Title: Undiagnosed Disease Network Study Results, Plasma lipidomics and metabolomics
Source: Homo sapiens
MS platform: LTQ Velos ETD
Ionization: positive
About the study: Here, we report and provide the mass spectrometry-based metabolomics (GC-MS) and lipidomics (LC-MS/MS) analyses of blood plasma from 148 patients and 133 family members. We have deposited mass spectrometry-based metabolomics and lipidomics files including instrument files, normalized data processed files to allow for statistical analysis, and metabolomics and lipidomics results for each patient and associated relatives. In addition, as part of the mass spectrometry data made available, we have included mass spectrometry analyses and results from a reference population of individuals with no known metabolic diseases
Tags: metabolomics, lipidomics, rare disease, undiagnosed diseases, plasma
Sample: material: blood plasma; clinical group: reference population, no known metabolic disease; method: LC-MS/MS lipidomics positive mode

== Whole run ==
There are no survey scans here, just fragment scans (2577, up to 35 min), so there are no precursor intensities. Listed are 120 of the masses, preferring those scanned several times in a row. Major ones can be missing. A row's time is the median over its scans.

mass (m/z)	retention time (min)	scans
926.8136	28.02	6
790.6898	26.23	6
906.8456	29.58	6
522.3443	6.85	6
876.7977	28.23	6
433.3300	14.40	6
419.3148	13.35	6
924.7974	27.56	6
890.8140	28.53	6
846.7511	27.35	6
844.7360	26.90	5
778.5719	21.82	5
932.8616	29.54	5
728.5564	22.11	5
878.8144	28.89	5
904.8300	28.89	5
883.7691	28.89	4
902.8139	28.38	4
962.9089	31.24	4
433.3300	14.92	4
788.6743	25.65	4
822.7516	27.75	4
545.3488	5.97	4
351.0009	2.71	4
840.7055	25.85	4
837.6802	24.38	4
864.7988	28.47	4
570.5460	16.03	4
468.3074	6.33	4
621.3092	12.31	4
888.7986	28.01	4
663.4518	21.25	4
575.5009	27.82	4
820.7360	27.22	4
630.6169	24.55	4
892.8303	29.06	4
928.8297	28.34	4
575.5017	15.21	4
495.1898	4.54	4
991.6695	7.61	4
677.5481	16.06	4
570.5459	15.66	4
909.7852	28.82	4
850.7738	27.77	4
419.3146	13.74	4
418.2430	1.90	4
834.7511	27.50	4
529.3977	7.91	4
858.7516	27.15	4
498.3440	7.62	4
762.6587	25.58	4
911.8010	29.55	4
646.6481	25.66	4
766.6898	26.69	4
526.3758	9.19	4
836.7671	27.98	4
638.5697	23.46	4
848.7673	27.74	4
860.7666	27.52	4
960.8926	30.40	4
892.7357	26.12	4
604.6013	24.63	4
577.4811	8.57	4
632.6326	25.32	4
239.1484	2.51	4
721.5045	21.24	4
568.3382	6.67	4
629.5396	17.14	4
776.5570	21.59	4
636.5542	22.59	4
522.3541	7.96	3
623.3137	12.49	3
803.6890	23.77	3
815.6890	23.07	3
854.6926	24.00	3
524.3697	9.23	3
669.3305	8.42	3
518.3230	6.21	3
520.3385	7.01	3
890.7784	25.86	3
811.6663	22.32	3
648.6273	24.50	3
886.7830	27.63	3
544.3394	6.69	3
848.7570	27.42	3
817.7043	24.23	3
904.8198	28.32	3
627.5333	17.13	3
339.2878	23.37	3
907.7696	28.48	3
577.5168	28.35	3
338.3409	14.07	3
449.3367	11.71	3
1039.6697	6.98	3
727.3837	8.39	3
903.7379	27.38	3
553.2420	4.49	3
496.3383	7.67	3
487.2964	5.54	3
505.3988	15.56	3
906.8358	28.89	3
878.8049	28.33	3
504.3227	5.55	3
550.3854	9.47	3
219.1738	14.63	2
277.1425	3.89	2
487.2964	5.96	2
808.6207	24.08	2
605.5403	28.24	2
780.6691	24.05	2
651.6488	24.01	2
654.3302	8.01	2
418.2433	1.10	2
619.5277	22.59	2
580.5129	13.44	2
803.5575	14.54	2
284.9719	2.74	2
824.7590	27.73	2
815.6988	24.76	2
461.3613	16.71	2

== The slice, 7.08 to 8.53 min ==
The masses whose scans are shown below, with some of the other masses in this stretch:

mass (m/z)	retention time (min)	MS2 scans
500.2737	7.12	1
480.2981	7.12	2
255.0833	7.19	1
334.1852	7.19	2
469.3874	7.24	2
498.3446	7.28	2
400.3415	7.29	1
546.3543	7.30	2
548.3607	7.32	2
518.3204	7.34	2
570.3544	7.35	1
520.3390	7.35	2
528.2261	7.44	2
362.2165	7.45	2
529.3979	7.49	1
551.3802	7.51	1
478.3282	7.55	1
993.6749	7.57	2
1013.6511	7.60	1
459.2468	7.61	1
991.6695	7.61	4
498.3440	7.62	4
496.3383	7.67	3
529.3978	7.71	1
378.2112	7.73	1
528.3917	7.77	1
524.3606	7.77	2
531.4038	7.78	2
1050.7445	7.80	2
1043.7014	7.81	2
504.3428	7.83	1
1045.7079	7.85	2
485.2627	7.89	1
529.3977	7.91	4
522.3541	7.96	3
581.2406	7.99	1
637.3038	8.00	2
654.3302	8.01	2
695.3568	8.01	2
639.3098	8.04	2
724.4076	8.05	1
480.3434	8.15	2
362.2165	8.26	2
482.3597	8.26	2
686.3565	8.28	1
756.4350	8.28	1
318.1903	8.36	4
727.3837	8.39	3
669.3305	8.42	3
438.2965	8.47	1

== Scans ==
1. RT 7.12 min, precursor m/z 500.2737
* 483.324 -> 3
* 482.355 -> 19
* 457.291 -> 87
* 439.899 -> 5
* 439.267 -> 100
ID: Ion formula C23H44NNaO7P+; adduct and structure open. Another ion of the same compound would help confirm this. Some main peaks are unassigned, so the spectrum may be mixed.

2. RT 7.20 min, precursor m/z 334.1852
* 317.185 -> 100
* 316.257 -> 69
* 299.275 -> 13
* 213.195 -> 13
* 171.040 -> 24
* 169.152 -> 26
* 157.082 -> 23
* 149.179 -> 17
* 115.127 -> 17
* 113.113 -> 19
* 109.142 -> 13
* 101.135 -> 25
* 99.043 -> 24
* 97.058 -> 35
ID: Ion formula C15H28NO7+; adduct and structure open. This scan alone may not settle the call.

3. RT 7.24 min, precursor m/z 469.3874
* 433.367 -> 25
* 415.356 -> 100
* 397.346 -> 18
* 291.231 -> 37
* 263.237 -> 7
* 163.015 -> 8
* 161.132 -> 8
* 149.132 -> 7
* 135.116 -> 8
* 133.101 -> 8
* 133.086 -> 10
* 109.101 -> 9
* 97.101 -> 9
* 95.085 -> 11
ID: Ion C28H53O5+, likely [M+H]+ of C28H52O5; structure open.
Fragment ions: 433.367 C28H49O3+ loss of 2 H2O; 415.356 C28H47O2+ loss of 3 H2O; 397.346 C28H45O+; 263.237 C18H31O+; 161.132 C12H17+; 149.132 C11H17+; 135.116 C10H15+; 133.101 C10H13+; 109.101 C8H13+; 97.101 C7H13+; 95.085 C7H11+

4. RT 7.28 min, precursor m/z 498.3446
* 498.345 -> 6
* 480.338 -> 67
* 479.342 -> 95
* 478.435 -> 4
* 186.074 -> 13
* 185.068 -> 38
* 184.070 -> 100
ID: Ion formula probably C24H51NO7P+. What was isolated is the M+2 isotope of that ion.

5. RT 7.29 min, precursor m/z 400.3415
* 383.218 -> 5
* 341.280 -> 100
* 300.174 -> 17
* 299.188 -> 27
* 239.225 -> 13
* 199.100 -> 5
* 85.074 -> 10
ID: Ion formula C23H46NO4+; adduct and structure open. This scan alone may not settle the call.

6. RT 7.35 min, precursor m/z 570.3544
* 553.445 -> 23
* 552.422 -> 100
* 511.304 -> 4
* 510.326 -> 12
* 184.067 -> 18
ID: Ion formula C30H53NO7P+; adduct and structure open. This scan alone may not settle the call. Some main peaks are unassigned, so the spectrum may be mixed.

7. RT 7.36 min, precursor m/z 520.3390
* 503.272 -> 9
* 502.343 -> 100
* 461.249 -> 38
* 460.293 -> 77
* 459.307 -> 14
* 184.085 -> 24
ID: Ion formula probably C26H51NO7P+. This scan alone may not settle the call.

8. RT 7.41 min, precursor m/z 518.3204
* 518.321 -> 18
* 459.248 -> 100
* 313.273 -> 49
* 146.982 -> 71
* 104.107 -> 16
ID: Tentatively the lipid LPC 16:0 (C24H50NO7P, [M+Na]+).
Fragment ions: 518.321 C24H50NNaO7P+ (precursor); 459.248 C21H41NaO7P+ loss of C3H9N; 313.273 C19H37O3+; 146.982 C2H5NaO4P+; 104.107 C5H14NO+

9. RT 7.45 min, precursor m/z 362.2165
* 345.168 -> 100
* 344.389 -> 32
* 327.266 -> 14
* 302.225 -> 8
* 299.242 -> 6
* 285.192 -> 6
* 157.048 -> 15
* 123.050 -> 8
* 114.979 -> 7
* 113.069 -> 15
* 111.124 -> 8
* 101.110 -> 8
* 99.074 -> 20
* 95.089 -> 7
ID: Ion formula C17H32NO7+; adduct and structure open. This scan alone may not settle the call.

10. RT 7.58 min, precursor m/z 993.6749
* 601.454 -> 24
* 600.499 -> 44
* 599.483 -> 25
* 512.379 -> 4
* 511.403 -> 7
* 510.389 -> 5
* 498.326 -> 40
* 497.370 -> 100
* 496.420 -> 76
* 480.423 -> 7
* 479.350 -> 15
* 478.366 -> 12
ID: Ion formula probably C48H101N2O14P2+. What was isolated is the M+2 isotope of that ion.

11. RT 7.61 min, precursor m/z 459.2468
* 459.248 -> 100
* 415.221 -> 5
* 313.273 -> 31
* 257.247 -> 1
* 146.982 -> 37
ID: [M+Na]+ of C21H41O7P; a weak lead is C=COP(=O)(O)OCC(O)COC(=O)CCCCCCCCCCCCCCC or something close to it. Likely class: Glycerophospholipids.
Candidates for C21H41O7P [M+Na]+, with the chance of each: C=COP(=O)(O)OCC(O)COC(=O)CCCCCCCCCCCCCCC: 0.25; CCCCCCCCCCCCCCCC(=O)OCC(O)COP1(=O)OCCO1 (in silico): 0.10; not listed: 0.65
Fragment ions: 459.248 C21H41NaO7P+ (precursor); 415.221 C19H37NaO6P+ loss of C2H4O; 313.273 C19H37O3+ loss of C2H4NaO4P; 146.982 C2H5NaO4P+

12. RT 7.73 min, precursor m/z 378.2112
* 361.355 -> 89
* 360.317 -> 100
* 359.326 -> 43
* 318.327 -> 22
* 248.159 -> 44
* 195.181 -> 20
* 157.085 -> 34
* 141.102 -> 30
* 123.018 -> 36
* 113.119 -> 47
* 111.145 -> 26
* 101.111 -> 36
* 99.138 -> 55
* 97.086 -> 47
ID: By mass alone: 141.102 C7H13N2O+, 123.018 C5H3N2O2+. No confident formula. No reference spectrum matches.

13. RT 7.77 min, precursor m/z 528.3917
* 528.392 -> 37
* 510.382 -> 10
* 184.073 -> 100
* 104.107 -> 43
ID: Precursor loses H2O to 510.382. By mass alone: 104.107 C5H14NO+. No confident formula. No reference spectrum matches.

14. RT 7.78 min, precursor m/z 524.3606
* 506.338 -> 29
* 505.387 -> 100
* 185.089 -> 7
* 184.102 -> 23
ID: Ion formula C26H53NO7P+; adduct and structure open. What was isolated is the M+2 isotope of that ion.

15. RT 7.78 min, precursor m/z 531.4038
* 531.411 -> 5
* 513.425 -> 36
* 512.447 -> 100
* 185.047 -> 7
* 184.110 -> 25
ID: Ion formula probably C33H55O5+. This scan alone may not settle the call. Some main peaks are unassigned, so the spectrum may be mixed.

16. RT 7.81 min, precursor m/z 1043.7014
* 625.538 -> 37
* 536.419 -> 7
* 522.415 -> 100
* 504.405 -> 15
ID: Ion formula probably C52H105N2O14P2+. This scan alone may not settle the call. Some main peaks are unassigned, so the spectrum may be mixed.

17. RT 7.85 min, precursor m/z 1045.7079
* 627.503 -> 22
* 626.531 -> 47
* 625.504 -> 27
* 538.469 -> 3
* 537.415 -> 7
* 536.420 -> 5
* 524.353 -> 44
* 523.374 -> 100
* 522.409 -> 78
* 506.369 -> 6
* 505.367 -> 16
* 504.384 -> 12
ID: Ion formula probably C52H105N2O14P2+. What was isolated is the M+2 isotope of that ion.

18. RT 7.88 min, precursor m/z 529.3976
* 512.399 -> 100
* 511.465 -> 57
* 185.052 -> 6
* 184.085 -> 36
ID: Ion formula probably C32H53N2O4+. This scan alone may not settle the call.

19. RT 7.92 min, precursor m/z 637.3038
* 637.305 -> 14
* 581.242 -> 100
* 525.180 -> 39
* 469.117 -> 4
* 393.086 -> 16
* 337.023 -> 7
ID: Ion formula probably C33H51O8P2+. Another ion of the same compound would help confirm this.
Fragment ions: 637.305 C33H51O8P2+ (precursor); 581.242 C29H43O8P2+ loss of C4H8; 525.180 C25H35O8P2+ loss of C8H16; 469.117 C21H27O8P2+ loss of C12H24; 393.086 C15H23O8P2+; 337.023 C11H15O8P2+

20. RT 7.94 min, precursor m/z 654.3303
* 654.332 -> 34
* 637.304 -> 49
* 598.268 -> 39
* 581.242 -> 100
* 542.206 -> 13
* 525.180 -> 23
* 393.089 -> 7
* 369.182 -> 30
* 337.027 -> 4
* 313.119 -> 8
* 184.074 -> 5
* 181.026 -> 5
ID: Ion formula probably C33H54NO8P2+. This scan alone may not settle the call.
Fragment ions: 654.332 C33H54NO8P2+ (precursor); 637.304 C33H51O8P2+ loss of NH3; 598.268 C29H46NO8P2+ loss of C4H8; 581.242 C29H43O8P2+ loss of C4H11N; 542.206 C25H38NO8P2+ loss of C8H16; 525.180 C25H35O8P2+ loss of C8H19N; 369.182 C19H30O5P+; 313.119 C15H22O5P+; 181.026 C5H10O5P+

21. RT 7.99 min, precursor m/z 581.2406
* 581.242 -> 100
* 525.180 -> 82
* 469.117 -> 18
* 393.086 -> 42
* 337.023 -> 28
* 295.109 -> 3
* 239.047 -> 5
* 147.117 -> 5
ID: Precursor loses C4H8 to 525.180. By mass alone: 147.117 C11H15+. Formula candidates: C29H43O8P2+ 0.24. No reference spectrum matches.

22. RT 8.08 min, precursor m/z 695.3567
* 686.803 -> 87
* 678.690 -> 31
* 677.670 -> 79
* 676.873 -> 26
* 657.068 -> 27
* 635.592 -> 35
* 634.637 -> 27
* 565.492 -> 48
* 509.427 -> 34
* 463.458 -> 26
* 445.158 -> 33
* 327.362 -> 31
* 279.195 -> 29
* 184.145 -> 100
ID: Ion formula probably C35H57N2O8P2+. Another ion of the same compound would help confirm this.

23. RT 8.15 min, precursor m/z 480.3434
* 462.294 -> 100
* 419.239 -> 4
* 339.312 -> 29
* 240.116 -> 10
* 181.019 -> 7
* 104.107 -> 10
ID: Ion formula probably C24H51NO6P+.

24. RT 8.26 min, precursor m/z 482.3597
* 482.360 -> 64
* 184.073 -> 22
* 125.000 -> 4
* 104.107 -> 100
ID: Probably LPC O-16:0, C24H52NO6P, as [M+H]+.
Fragment ions: 482.360 C24H53NO6P+ (precursor); 184.073 C5H15NO4P+; 104.107 C5H14NO+

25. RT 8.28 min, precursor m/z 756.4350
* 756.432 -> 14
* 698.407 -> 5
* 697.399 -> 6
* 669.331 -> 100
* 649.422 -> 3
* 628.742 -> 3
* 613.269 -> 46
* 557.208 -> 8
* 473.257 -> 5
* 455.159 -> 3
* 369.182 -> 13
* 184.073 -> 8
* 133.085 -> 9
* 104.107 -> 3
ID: Formula candidates: C35H66NO16+ 0.51. Top candidate: [M+NH4]+ of C35H62O16. If C35H66NO16+: assigned product ions: 697.399 C33H61O15+, 669.331 C30H53O16+, 613.269 C26H45O16+, 557.208 C22H37O16+, 473.257 C20H41O12+, 133.085 C6H13O3+. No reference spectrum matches.

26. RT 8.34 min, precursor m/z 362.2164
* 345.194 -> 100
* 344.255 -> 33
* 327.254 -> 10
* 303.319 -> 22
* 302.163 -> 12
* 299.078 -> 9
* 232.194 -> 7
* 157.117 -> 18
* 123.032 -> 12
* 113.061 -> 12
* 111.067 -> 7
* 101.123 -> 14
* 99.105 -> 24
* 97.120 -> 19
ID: Ion formula C17H32NO7+; adduct and structure open. This scan alone may not settle the call.

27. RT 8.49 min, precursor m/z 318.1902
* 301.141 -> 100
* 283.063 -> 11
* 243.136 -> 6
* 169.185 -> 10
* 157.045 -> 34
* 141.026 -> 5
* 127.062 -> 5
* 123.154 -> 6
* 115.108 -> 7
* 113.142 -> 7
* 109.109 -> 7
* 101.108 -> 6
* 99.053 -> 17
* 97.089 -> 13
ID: Ion formula C15H28NO6+; adduct and structure open. This scan alone may not settle the call. Some main peaks are unassigned, so the spectrum may be mixed.

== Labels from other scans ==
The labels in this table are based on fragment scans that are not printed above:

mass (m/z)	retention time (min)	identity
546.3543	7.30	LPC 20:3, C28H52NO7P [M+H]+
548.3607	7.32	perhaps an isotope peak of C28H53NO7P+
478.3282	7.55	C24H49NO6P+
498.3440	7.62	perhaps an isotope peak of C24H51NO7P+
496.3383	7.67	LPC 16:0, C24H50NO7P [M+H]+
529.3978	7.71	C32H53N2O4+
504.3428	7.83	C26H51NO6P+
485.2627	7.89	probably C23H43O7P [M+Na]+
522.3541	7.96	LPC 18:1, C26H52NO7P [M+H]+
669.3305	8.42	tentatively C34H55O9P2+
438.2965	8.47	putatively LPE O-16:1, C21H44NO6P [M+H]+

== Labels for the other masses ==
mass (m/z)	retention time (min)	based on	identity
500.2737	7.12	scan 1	probably C23H44NNaO7P+ (the spectrum may be mixed)
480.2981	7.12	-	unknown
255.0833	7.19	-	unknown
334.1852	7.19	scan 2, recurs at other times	probably C15H28NO7+ (perhaps background, or a peak's tail)
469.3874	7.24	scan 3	probably C28H52O5 [M+H]+
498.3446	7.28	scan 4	perhaps an isotope peak of C24H51NO7P+
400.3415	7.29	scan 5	probably C23H46NO4+
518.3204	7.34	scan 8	tentatively LPC 16:0, C24H50NO7P [M+Na]+
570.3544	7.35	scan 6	probably C30H53NO7P+ (the spectrum may be mixed)
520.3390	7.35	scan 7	tentatively C26H51NO7P+
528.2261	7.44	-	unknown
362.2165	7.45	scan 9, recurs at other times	probably C17H32NO7+ (perhaps background, or a peak's tail)
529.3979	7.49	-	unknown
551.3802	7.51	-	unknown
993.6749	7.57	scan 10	perhaps an isotope peak of C48H101N2O14P2+
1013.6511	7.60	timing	probably [2M+Na]+ of the molecule that gives 496.3383 (LPC 16:0)
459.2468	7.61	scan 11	tentatively C=COP(=O)(O)OCC(O)COC(=O)CCCCCCCCCCCCCCC or an isomer, C21H41O7P [M+Na]+
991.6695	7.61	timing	probably [2M+H]+ of the molecule that gives 496.3383 (LPC 16:0)
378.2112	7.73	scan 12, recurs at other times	unknown (perhaps background, or a peak's tail)
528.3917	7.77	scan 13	unknown
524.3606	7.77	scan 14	perhaps an isotope peak of C26H53NO7P+
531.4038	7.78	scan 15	tentatively C33H55O5+ (the spectrum may be mixed)
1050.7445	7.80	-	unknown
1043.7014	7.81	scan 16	tentatively C52H105N2O14P2+ (the spectrum may be mixed)
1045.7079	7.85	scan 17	perhaps an isotope peak of C52H105N2O14P2+
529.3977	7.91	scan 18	tentatively C32H53N2O4+
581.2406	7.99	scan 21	unknown
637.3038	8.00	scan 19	tentatively C33H51O8P2+
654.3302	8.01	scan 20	tentatively C33H54NO8P2+
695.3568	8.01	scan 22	tentatively C35H57N2O8P2+
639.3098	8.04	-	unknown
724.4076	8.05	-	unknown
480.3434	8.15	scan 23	tentatively C24H51NO6P+
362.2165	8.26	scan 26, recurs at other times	probably C17H32NO7+ (perhaps background, or a peak's tail)
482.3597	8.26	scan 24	likely LPC O-16:0, C24H52NO6P [M+H]+
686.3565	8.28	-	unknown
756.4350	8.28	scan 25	unknown
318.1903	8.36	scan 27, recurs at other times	probably C15H28NO6+ (the spectrum may be mixed) (perhaps background, or a peak's tail)
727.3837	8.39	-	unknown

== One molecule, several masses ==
- At 7.67 min, 3 masses probably come from one molecule, LPC 16:0 (C24H50NO7P): 496.3383 [M+H]+, 991.6695 [2M+H]+ and 1013.6511 [2M+Na]+.